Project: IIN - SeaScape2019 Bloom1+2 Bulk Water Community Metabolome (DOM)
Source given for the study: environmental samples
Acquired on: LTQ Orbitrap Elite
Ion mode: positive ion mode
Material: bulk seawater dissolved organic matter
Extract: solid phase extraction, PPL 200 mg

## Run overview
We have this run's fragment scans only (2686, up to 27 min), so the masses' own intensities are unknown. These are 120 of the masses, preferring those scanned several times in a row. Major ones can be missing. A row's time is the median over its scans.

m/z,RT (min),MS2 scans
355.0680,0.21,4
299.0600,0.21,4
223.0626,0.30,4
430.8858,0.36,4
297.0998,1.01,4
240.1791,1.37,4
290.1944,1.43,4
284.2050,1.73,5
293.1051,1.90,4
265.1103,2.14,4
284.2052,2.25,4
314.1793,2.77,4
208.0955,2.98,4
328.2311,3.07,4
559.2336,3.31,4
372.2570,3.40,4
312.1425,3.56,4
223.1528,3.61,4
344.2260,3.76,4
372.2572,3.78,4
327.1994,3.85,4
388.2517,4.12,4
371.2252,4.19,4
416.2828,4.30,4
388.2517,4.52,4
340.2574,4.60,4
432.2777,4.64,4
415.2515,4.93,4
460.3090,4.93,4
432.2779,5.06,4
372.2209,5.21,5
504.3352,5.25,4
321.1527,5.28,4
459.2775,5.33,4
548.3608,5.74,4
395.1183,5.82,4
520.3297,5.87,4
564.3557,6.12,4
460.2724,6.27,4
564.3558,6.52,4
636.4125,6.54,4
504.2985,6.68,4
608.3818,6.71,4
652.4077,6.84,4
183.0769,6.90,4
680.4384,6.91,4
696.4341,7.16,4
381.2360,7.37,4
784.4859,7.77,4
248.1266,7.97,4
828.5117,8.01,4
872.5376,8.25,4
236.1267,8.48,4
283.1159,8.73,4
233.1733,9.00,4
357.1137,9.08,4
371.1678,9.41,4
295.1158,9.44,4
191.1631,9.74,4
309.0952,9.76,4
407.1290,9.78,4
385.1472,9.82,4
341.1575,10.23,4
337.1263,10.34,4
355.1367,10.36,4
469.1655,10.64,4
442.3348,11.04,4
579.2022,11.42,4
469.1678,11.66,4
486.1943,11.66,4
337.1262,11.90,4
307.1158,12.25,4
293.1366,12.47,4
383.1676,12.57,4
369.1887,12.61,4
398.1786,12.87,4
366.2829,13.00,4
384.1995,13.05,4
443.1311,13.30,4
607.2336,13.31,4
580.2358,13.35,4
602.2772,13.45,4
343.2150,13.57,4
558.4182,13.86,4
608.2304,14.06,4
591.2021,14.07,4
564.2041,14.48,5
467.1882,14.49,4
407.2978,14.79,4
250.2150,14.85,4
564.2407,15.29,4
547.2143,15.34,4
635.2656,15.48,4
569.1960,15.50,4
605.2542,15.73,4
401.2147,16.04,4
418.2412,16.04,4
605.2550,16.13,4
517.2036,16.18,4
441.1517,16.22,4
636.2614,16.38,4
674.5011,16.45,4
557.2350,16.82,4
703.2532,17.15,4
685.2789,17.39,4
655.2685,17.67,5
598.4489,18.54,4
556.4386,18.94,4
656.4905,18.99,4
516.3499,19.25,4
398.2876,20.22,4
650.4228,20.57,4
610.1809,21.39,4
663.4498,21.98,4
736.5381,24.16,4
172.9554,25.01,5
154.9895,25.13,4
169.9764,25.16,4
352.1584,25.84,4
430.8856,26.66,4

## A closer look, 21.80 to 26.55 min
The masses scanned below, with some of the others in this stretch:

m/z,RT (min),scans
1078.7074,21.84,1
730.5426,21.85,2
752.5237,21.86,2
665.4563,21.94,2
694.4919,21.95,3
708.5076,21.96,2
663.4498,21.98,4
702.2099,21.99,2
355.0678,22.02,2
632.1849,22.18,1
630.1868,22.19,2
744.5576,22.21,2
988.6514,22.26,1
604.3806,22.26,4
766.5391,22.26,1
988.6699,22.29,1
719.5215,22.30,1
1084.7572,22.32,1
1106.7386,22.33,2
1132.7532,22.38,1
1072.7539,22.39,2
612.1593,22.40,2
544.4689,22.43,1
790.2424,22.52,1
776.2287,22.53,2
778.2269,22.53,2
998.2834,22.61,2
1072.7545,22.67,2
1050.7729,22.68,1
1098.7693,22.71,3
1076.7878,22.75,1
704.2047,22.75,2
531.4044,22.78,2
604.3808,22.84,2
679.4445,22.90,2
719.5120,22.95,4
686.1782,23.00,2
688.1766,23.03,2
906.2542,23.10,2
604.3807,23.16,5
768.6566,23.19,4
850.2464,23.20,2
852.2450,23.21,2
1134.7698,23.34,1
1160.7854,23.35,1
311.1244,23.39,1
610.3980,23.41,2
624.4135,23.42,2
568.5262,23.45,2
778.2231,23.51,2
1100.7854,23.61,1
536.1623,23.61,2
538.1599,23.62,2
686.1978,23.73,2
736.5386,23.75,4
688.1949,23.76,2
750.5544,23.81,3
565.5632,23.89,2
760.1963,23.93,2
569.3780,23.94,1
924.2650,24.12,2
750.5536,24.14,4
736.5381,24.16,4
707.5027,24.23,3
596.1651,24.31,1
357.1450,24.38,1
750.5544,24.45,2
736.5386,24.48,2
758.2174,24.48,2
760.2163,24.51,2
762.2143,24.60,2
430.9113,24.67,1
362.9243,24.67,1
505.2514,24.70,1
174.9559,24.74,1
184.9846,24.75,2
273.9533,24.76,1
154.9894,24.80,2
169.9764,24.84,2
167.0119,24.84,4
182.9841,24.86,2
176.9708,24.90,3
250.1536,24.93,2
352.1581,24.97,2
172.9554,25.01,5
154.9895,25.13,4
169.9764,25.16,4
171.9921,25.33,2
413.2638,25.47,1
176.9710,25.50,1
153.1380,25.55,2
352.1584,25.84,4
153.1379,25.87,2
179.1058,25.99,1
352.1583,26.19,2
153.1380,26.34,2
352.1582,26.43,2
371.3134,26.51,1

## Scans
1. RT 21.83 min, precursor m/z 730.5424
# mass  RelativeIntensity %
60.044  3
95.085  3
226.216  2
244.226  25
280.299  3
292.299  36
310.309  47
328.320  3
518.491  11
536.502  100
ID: C40H76NO10+; most likely C40H75NO10 as [M+H]+. No structure assigned. Class: Sphingolipids.
Chance of each structure for C40H75NO10 [M+H]+:
0.45 CCCCCCC=CCCCCCCCCCC(O)C(COC1OC(C(=O)O)C(O)C(O)C1O)NC(=O)C(O)CCCCCCCCCCCC
0.55 none of these
Assigned peaks:
244.226 C14H30NO2+
292.299 C20H38N+
310.309 C20H40NO+
518.491 C34H64NO2+
536.502 C34H66NO3+

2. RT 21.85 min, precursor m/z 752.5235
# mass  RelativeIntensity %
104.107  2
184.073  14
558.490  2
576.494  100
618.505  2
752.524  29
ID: Comes out with scan 1, and together they fit one molecule, C40H75NO10, as [M+H]+ there and [M+Na]+ here. The ion is then C40H75NNaO10+.
Assigned peaks:
576.494 C34H67NNaO4+
752.524 C40H75NNaO10+ (precursor)

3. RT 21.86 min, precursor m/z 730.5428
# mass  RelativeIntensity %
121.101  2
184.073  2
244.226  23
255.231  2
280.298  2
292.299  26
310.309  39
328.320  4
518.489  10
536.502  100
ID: C40H76NO10+; most likely C40H75NO10 as [M+H]+. No structure assigned. Class: Sphingolipids.
Chance of each structure for C40H75NO10 [M+H]+:
0.45 CCCCCCC=CCCCCCCCCCC(O)C(COC1OC(C(=O)O)C(O)C(O)C1O)NC(=O)C(O)CCCCCCCCCCCC
0.55 none of these
Assigned peaks:
244.226 C14H30NO2+
292.299 C20H38N+
310.309 C20H40NO+
328.320 C20H42NO2+
536.502 C34H66NO3+

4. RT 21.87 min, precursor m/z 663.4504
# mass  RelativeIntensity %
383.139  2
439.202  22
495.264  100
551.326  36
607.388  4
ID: Level 2: Tris(2,4-di-tert-butylphenyl)phosphate | C42H63O4P | [M+H]+ | CC(C)(C)c1ccc(OP(=O)(Oc2ccc(C(C)(C)C)cc2C(C)(C)C)Oc2ccc(C(C)(C)C)cc2C(C)(C)C)c(C(C)(C)C)c1. Compound class: Organic acids and derivatives > Organic phosphoric acids and derivatives.
Assigned peaks:
383.139 C22H24O4P+
439.202 C26H32O4P+
495.264 C30H40O4P+
551.326 C34H48O4P+
607.388 C38H56O4P+ (loss of C4H8)

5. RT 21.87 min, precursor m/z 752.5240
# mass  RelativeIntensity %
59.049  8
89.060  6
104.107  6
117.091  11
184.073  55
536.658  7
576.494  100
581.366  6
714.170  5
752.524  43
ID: Appears at about the same time as scan 1, and the two masses fit one molecule, C40H75NO10, as [M+H]+ there and [M+Na]+ here. Without that clue: Mass differences fit C6H8O6 to 576.494. Low-mass fragments fit 117.091 C6H13O2+, 104.107 C5H14NO+, 89.060 C4H9O2+, 59.049 C3H7O+.

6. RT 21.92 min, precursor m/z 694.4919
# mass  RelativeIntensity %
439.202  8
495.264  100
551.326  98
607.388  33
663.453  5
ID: Ranked ion formulas (unconfirmed): C43H69NO4P+, score 0.20.

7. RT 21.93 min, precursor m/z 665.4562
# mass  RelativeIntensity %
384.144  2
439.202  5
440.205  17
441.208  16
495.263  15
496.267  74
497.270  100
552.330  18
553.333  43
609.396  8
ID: Ion formula probably C42H64O4P+. What was isolated is the M+2 isotope of that ion.

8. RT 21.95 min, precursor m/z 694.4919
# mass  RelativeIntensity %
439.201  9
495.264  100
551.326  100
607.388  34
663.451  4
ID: Ranked ion formulas (unconfirmed): C43H69NO4P+, score 0.21.

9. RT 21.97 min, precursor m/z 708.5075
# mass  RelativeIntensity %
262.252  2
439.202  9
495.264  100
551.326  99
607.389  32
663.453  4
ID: Ranked ion formulas (unconfirmed): C44H71NO4P+, score 0.14.

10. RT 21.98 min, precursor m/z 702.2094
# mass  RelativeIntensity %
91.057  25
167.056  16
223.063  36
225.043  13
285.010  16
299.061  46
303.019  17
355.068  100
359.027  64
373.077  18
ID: Likely siloxane background ion.

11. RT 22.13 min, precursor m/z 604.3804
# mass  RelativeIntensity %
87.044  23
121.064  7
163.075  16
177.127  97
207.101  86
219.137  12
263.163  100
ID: Likely Cc1cc(CCC(=O)OCCOCCOCCOC(=O)CCc2cc(C)c(O)c(C(C)(C)C)c2)cc(C(C)(C)C)c1O (C34H50O8, [M+NH4]+). Class: Benzene and substituted derivatives.
Chance of each structure for C34H50O8 [M+NH4]+:
0.85 Cc1cc(CCC(=O)OCCOCCOCCOC(=O)CCc2cc(C)c(O)c(C(C)(C)C)c2)cc(C(C)(C)C)c1O
0.15 none of these
Assigned peaks:
87.044 C4H7O2+
121.064 C8H9O+
163.075 C10H11O2+
177.127 C12H17O+ from *Cc1cc(C)c(O)c(C(C)(C)C)c1
207.101 C12H15O3+
219.137 C14H19O2+ from *C(=O)CCc1cc(C)c(O)c(C(C)(C)C)c1
263.163 C16H23O3+ from *CCOC(=O)CCc1cc(C)c(O)c(C(C)(C)C)c1

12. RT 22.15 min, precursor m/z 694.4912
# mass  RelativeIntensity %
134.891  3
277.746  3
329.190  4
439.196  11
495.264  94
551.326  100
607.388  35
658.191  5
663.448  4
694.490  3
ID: Ranked ion formulas (unconfirmed): C43H69NO4P+, score 0.16.

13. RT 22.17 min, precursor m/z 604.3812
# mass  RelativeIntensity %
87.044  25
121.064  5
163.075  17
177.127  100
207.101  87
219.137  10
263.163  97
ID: Likely Cc1cc(CCC(=O)OCCOCCOCCOC(=O)CCc2cc(C)c(O)c(C(C)(C)C)c2)cc(C(C)(C)C)c1O (C34H50O8, [M+NH4]+). Class: Benzene and substituted derivatives.
Chance of each structure for C34H50O8 [M+NH4]+:
0.84 Cc1cc(CCC(=O)OCCOCCOCCOC(=O)CCc2cc(C)c(O)c(C(C)(C)C)c2)cc(C(C)(C)C)c1O
0.16 none of these
Assigned peaks:
87.044 C4H7O2+
121.064 C8H9O+
163.075 C10H11O2+
177.127 C12H17O+ from *Cc1cc(C)c(O)c(C(C)(C)C)c1
207.101 C12H15O3+
219.137 C14H19O2+ from *C(=O)CCc1cc(C)c(O)c(C(C)(C)C)c1
263.163 C16H23O3+ from *CCOC(=O)CCc1cc(C)c(O)c(C(C)(C)C)c1

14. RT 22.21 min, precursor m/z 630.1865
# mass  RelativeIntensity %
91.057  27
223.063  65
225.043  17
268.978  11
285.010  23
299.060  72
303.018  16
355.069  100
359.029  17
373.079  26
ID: Likely siloxane background ion.

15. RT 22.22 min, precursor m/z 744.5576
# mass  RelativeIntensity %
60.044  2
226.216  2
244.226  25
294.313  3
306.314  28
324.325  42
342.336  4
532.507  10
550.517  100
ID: C41H78NO10+; most likely C41H77NO10 as [M+H]+. No structure assigned. Class: Sphingolipids.
Chance of each structure for C41H77NO10 [M+H]+:
0.50 CCCCCCCCCCCCC(O)C(=O)NC(COC1OC(C(=O)O)C(O)C(O)C1O)C(O)CCCCCCCCCC1CC1CCCCCC
0.50 none of these
Assigned peaks:
244.226 C14H30NO2+
306.314 C21H40N+
324.325 C21H42NO+
532.507 C35H66NO2+
550.517 C35H68NO3+

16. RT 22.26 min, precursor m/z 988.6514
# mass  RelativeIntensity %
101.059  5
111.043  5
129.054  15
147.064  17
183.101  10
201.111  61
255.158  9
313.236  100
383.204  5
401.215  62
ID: Ion formula probably C52H94NO16+.
Assigned peaks:
101.059 C5H9O2+
111.043 C6H7O2+
129.054 C6H9O3+
147.064 C6H11O4+
183.101 C10H15O3+
201.111 C10H17O4+
255.158 C14H23O4+
313.236 C18H33O4+
383.204 C20H31O7+
401.215 C20H33O8+

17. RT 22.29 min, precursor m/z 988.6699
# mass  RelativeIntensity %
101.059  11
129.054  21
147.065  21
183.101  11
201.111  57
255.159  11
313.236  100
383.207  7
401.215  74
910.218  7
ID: Low-mass fragments fit 147.065 C6H11O4+, 129.054 C6H9O3+, 101.059 C5H9O2+.

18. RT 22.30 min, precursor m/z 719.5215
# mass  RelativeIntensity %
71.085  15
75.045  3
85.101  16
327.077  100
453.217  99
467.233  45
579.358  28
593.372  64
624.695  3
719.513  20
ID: Low-mass fragments fit 85.101 C6H13+, 71.085 C5H11+.

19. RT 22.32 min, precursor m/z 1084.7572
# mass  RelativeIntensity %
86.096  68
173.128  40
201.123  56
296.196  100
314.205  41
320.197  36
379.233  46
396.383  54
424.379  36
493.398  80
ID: Low-mass fragments fit 173.128 C8H17N2O2+, 86.096 C5H12N+. Possible markers: 86.096 (leucine or isoleucine immonium).

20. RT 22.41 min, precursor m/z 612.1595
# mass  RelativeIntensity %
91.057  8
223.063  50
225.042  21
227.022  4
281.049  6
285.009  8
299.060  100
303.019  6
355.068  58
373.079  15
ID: Likely siloxane background ion.

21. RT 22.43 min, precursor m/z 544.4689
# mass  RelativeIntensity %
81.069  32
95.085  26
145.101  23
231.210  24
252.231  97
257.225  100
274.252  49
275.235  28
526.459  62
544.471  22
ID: The ion is C35H62NO3+.
Assigned peaks:
81.069 C6H9+
95.085 C7H11+
145.101 C11H13+
231.210 C17H27+
252.231 C16H30NO+
257.225 C19H29+
274.252 C19H32N+
275.235 C19H31O+
526.459 C35H60NO2+ (loss of H2O)
544.471 C35H62NO3+ (precursor)

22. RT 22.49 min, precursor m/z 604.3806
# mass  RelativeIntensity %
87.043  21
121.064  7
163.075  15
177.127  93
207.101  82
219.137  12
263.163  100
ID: Likely Cc1cc(CCC(=O)OCCOCCOCCOC(=O)CCc2cc(C)c(O)c(C(C)(C)C)c2)cc(C(C)(C)C)c1O (C34H50O8, [M+NH4]+). Class: Benzene and substituted derivatives.
Chance of each structure for C34H50O8 [M+NH4]+:
0.85 Cc1cc(CCC(=O)OCCOCCOCCOC(=O)CCc2cc(C)c(O)c(C(C)(C)C)c2)cc(C(C)(C)C)c1O
0.15 none of these
Assigned peaks:
87.043 C4H7O2+
121.064 C8H9O+
163.075 C10H11O2+
177.127 C12H17O+ from *Cc1cc(C)c(O)c(C(C)(C)C)c1
207.101 C12H15O3+
219.137 C14H19O2+ from *C(=O)CCc1cc(C)c(O)c(C(C)(C)C)c1
263.163 C16H23O3+ from *CCOC(=O)CCc1cc(C)c(O)c(C(C)(C)C)c1

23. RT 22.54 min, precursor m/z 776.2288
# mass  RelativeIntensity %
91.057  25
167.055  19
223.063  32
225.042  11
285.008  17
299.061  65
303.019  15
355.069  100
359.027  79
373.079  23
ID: Likely siloxane background ion.

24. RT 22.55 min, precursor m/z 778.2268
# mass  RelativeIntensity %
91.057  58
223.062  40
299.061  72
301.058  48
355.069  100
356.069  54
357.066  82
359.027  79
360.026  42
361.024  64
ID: Likely siloxane background ion.

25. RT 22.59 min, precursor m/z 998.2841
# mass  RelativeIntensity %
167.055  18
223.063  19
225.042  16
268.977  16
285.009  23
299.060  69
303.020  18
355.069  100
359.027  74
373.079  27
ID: Likely siloxane background ion.

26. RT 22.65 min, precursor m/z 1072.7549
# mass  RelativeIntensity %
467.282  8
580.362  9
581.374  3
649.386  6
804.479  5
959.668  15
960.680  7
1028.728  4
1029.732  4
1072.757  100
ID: No annotation.

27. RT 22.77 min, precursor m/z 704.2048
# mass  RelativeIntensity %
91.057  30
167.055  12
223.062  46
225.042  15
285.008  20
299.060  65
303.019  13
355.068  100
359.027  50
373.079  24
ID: Likely siloxane background ion.

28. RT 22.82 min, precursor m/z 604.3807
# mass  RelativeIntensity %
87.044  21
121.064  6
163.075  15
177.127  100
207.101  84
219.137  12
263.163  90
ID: Likely Cc1cc(CCC(=O)OCCOCCOCCOC(=O)CCc2cc(C)c(O)c(C(C)(C)C)c2)cc(C(C)(C)C)c1O (C34H50O8, [M+NH4]+). Class: Benzene and substituted derivatives.
Chance of each structure for C34H50O8 [M+NH4]+:
0.85 Cc1cc(CCC(=O)OCCOCCOCCOC(=O)CCc2cc(C)c(O)c(C(C)(C)C)c2)cc(C(C)(C)C)c1O
0.15 none of these
Assigned peaks:
87.044 C4H7O2+
121.064 C8H9O+
163.075 C10H11O2+
177.127 C12H17O+ from *Cc1cc(C)c(O)c(C(C)(C)C)c1
207.101 C12H15O3+
219.137 C14H19O2+ from *C(=O)CCc1cc(C)c(O)c(C(C)(C)C)c1
263.163 C16H23O3+ from *CCOC(=O)CCc1cc(C)c(O)c(C(C)(C)C)c1

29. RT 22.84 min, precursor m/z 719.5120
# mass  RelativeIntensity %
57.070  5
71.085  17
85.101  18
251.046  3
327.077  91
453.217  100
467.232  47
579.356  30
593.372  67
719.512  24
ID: C46H72O4P+; most likely C46H71O4P as [M+H]+. No structure assigned.
Assigned peaks:
57.070 C4H9+
71.085 C5H11+
85.101 C6H13+
327.077 C18H16O4P+
453.217 C27H34O4P+
467.232 C28H36O4P+
579.356 C36H52O4P+
593.372 C37H54O4P+
719.512 C46H72O4P+ (precursor)

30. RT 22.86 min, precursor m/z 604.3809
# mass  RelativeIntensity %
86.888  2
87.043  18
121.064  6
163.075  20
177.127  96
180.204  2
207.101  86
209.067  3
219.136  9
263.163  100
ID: Likely Cc1cc(CCC(=O)OCCOCCOCCOC(=O)CCc2cc(C)c(O)c(C(C)(C)C)c2)cc(C(C)(C)C)c1O (C34H50O8, [M+NH4]+). Class: Benzene and substituted derivatives.
Chance of each structure for C34H50O8 [M+NH4]+:
0.83 Cc1cc(CCC(=O)OCCOCCOCCOC(=O)CCc2cc(C)c(O)c(C(C)(C)C)c2)cc(C(C)(C)C)c1O
0.17 none of these
Assigned peaks:
87.043 C4H7O2+
121.064 C8H9O+
163.075 C10H11O2+
177.127 C12H17O+ from *Cc1cc(C)c(O)c(C(C)(C)C)c1
207.101 C12H15O3+
219.136 C14H19O2+ from *C(=O)CCc1cc(C)c(O)c(C(C)(C)C)c1
263.163 C16H23O3+ from *CCOC(=O)CCc1cc(C)c(O)c(C(C)(C)C)c1

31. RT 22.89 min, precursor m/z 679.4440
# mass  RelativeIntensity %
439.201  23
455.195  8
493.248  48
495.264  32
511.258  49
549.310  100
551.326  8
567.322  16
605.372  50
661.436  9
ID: Ranked ion formulas (unconfirmed): C34H68N2O7PS+, score 0.13.

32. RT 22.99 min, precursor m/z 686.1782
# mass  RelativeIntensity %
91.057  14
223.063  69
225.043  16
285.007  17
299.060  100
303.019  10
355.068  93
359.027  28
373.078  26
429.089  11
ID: Likely siloxane background ion.

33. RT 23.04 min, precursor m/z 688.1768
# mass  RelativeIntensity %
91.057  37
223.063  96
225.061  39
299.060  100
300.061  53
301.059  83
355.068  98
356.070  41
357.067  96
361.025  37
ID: Likely siloxane background ion.

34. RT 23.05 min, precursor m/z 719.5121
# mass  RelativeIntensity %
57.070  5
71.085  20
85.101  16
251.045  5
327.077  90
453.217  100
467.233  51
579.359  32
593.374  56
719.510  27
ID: C46H72O4P+; most likely C46H71O4P as [M+H]+. No structure assigned.
Assigned peaks:
57.070 C4H9+
71.085 C5H11+
85.101 C6H13+
251.045 C12H12O4P+
327.077 C18H16O4P+
453.217 C27H34O4P+
467.233 C28H36O4P+
579.359 C36H52O4P+
593.374 C37H54O4P+
719.510 C46H72O4P+ (precursor)

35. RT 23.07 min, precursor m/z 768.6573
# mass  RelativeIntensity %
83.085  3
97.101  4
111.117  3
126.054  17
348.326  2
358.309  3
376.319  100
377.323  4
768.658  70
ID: Ion formula probably C48H86N3O4+.
Assigned peaks:
126.054 C6H8NO2+
376.319 C24H42NO2+
768.658 C48H86N3O4+ (precursor)

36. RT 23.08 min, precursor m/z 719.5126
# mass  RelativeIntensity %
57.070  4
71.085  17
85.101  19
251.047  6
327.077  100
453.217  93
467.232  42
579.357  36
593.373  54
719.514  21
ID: C46H72O4P+; most likely C46H71O4P as [M+H]+. No structure assigned.
Assigned peaks:
71.085 C5H11+
85.101 C6H13+
327.077 C18H16O4P+
453.217 C27H34O4P+
467.232 C28H36O4P+
579.357 C36H52O4P+
593.373 C37H54O4P+
719.514 C46H72O4P+ (precursor)

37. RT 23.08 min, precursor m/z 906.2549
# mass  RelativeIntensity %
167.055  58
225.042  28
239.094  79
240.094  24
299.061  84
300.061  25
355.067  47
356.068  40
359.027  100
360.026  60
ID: Likely siloxane background ion.

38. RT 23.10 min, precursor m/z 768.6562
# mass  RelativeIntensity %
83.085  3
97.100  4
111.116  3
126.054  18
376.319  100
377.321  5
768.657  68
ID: Ion formula probably C48H86N3O4+.
Assigned peaks:
97.100 C7H13+
126.054 C6H8NO2+
376.319 C24H42NO2+
768.657 C48H86N3O4+ (precursor)

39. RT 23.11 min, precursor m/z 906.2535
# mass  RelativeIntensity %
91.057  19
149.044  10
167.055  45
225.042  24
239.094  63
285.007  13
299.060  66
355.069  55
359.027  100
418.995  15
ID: Likely siloxane background ion.

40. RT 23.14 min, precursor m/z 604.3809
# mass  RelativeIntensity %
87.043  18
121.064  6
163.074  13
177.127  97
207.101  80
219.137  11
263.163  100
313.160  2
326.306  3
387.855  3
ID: Likely Cc1cc(CCC(=O)OCCOCCOCCOC(=O)CCc2cc(C)c(O)c(C(C)(C)C)c2)cc(C(C)(C)C)c1O (C34H50O8, [M+NH4]+). Class: Benzene and substituted derivatives.
Chance of each structure for C34H50O8 [M+NH4]+:
0.84 Cc1cc(CCC(=O)OCCOCCOCCOC(=O)CCc2cc(C)c(O)c(C(C)(C)C)c2)cc(C(C)(C)C)c1O
0.16 none of these
Assigned peaks:
87.043 C4H7O2+
121.064 C8H9O+
163.074 C10H11O2+
177.127 C12H17O+ from *Cc1cc(C)c(O)c(C(C)(C)C)c1
207.101 C12H15O3+
219.137 C14H19O2+ from *C(=O)CCc1cc(C)c(O)c(C(C)(C)C)c1
263.163 C16H23O3+ from *CCOC(=O)CCc1cc(C)c(O)c(C(C)(C)C)c1

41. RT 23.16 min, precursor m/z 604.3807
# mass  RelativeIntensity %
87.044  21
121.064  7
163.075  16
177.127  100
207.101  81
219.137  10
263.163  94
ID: Likely Cc1cc(CCC(=O)OCCOCCOCCOC(=O)CCc2cc(C)c(O)c(C(C)(C)C)c2)cc(C(C)(C)C)c1O (C34H50O8, [M+NH4]+). Class: Benzene and substituted derivatives.
Chance of each structure for C34H50O8 [M+NH4]+:
0.85 Cc1cc(CCC(=O)OCCOCCOCCOC(=O)CCc2cc(C)c(O)c(C(C)(C)C)c2)cc(C(C)(C)C)c1O
0.15 none of these
Assigned peaks:
87.044 C4H7O2+
121.064 C8H9O+
163.075 C10H11O2+
177.127 C12H17O+ from *Cc1cc(C)c(O)c(C(C)(C)C)c1
207.101 C12H15O3+
219.137 C14H19O2+ from *C(=O)CCc1cc(C)c(O)c(C(C)(C)C)c1
263.163 C16H23O3+ from *CCOC(=O)CCc1cc(C)c(O)c(C(C)(C)C)c1

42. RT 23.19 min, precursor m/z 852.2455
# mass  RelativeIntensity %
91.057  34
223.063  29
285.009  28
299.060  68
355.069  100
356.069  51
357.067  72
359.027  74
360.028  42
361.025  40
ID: Likely siloxane background ion.

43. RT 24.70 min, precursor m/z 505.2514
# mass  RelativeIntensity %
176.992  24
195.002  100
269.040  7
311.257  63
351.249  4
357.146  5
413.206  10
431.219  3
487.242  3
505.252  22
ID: [M+Na]+ of LPG 16:1, C22H43O9P.
Assigned peaks:
176.992 C3H7NaO5P+
195.002 C3H9NaO6P+
311.257 C19H35O3+
351.249 C19H36NaO4+
413.206 C19H35NaO6P+ (loss of C3H8O3)
505.252 C22H43NaO9P+ (precursor)

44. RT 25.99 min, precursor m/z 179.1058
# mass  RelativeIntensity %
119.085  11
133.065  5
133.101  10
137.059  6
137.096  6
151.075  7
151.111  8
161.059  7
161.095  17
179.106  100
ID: The ion is C11H15O2+.
Assigned peaks:
119.085 C9H11+ (loss of C2H4O2)
133.065 C9H9O+ (loss of C2H6O)
133.101 C10H13+ (loss of CH2O2)
137.059 C8H9O2+ (loss of C3H6)
137.096 C9H13O+ (loss of C2H2O)
151.075 C9H11O2+ (loss of C2H4)
151.111 C10H15O+ (loss of CO)
161.095 C11H13O+ (loss of H2O)
179.106 C11H15O2+ (precursor)

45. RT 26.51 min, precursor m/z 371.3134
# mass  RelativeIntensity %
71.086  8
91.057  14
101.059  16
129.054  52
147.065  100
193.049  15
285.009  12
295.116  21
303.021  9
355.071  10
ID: The ion is C22H43O4+.
Assigned peaks:
71.086 C5H11+
101.059 C5H9O2+
129.054 C6H9O3+
147.065 C6H11O4+

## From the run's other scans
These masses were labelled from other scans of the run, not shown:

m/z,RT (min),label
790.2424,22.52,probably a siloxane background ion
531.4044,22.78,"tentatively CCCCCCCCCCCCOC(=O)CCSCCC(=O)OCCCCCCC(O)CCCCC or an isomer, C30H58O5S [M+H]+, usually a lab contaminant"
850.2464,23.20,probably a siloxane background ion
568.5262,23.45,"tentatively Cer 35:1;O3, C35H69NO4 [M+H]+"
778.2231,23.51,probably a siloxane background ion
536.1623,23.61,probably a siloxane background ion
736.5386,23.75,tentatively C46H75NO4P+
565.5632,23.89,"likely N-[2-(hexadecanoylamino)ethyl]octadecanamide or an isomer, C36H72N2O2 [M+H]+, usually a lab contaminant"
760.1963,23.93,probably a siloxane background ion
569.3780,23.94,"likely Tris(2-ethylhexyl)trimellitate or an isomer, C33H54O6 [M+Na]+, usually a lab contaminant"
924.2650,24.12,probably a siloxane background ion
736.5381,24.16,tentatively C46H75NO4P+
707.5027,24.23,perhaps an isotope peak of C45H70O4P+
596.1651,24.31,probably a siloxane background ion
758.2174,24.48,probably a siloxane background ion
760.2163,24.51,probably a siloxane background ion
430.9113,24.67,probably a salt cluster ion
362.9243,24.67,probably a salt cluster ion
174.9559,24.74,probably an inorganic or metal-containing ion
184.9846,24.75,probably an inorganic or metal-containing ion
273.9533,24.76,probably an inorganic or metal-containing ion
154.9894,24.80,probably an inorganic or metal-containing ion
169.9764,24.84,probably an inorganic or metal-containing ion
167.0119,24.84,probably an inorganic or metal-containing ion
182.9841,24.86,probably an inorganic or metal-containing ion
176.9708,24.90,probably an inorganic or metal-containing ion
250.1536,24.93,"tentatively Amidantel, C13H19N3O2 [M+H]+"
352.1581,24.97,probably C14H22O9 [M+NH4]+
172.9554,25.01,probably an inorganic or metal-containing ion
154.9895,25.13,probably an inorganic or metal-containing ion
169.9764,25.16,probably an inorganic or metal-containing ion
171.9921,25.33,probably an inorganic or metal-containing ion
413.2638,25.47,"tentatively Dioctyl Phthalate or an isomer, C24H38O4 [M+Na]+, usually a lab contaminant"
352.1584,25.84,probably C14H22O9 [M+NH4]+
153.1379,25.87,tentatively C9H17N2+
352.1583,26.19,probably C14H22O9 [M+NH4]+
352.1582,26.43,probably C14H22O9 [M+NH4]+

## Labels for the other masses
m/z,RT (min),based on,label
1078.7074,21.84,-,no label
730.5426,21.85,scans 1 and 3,probably C40H75NO10 [M+H]+
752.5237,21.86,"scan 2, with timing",probably [M+Na]+ of the molecule that gives 730.5426 (C40H75NO10)
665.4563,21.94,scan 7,perhaps an isotope peak of C42H64O4P+
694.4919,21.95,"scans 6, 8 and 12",no label
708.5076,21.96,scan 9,no label
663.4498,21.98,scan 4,"putatively Tris(2,4-di-tert-butylphenyl)phosphate, C42H63O4P [M+H]+, usually a lab contaminant"
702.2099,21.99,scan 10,probably a siloxane background ion
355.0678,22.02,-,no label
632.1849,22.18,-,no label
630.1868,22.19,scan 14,probably a siloxane background ion
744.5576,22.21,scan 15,probably C41H77NO10 [M+H]+
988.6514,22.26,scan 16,tentatively C52H94NO16+
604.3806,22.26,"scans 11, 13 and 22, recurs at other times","likely Cc1cc(CCC(=O)OCCOCCOCCOC(=O)CCc2cc(C)c(O)c(C(C)(C)C)c2)cc(C(C)(C)C)c1O, C34H50O8 [M+NH4]+, usually a lab contaminant (perhaps background, or a peak's tail)"
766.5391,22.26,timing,probably [M+Na]+ of the molecule that gives 744.5576 (C41H77NO10)
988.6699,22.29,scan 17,no label
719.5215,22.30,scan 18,no label
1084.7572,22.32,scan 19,no label
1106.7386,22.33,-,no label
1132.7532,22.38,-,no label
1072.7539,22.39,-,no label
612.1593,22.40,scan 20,probably a siloxane background ion
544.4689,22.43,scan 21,C35H62NO3+
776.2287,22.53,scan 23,probably a siloxane background ion
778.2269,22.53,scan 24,probably a siloxane background ion
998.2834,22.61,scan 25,probably a siloxane background ion
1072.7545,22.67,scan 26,no label
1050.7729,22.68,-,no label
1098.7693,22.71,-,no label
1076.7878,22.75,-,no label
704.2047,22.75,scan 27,probably a siloxane background ion
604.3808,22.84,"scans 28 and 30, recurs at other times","likely Cc1cc(CCC(=O)OCCOCCOCCOC(=O)CCc2cc(C)c(O)c(C(C)(C)C)c2)cc(C(C)(C)C)c1O, C34H50O8 [M+NH4]+, usually a lab contaminant (perhaps background, or a peak's tail)"
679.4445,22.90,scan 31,no label
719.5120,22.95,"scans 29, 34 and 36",probably C46H71O4P [M+H]+
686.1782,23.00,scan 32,probably a siloxane background ion
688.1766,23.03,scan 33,probably a siloxane background ion
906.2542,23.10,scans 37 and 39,probably a siloxane background ion
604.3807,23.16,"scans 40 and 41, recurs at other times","likely Cc1cc(CCC(=O)OCCOCCOCCOC(=O)CCc2cc(C)c(O)c(C(C)(C)C)c2)cc(C(C)(C)C)c1O, C34H50O8 [M+NH4]+, usually a lab contaminant (perhaps background, or a peak's tail)"
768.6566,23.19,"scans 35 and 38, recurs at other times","tentatively C48H86N3O4+ (perhaps background, or a peak's tail)"
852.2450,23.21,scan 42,probably a siloxane background ion
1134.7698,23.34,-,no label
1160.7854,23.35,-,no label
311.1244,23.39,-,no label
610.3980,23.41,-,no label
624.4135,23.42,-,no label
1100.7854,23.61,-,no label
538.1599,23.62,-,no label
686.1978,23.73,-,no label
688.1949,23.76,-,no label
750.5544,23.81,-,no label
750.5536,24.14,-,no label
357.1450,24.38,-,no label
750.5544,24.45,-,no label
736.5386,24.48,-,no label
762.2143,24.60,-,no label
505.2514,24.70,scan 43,"LPG 16:1, C22H43O9P [M+Na]+"
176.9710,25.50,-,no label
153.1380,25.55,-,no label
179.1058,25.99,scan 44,C11H15O2+
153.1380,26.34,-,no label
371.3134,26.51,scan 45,C22H43O4+

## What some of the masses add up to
- At 21.85 min, 2 masses probably come from one molecule, C40H75NO10: 730.5426 [M+H]+ and 752.5237 [M+Na]+.
- At 22.21 min, 2 masses probably come from one molecule, C41H77NO10: 744.5576 [M+H]+ and 766.5391 [M+Na]+.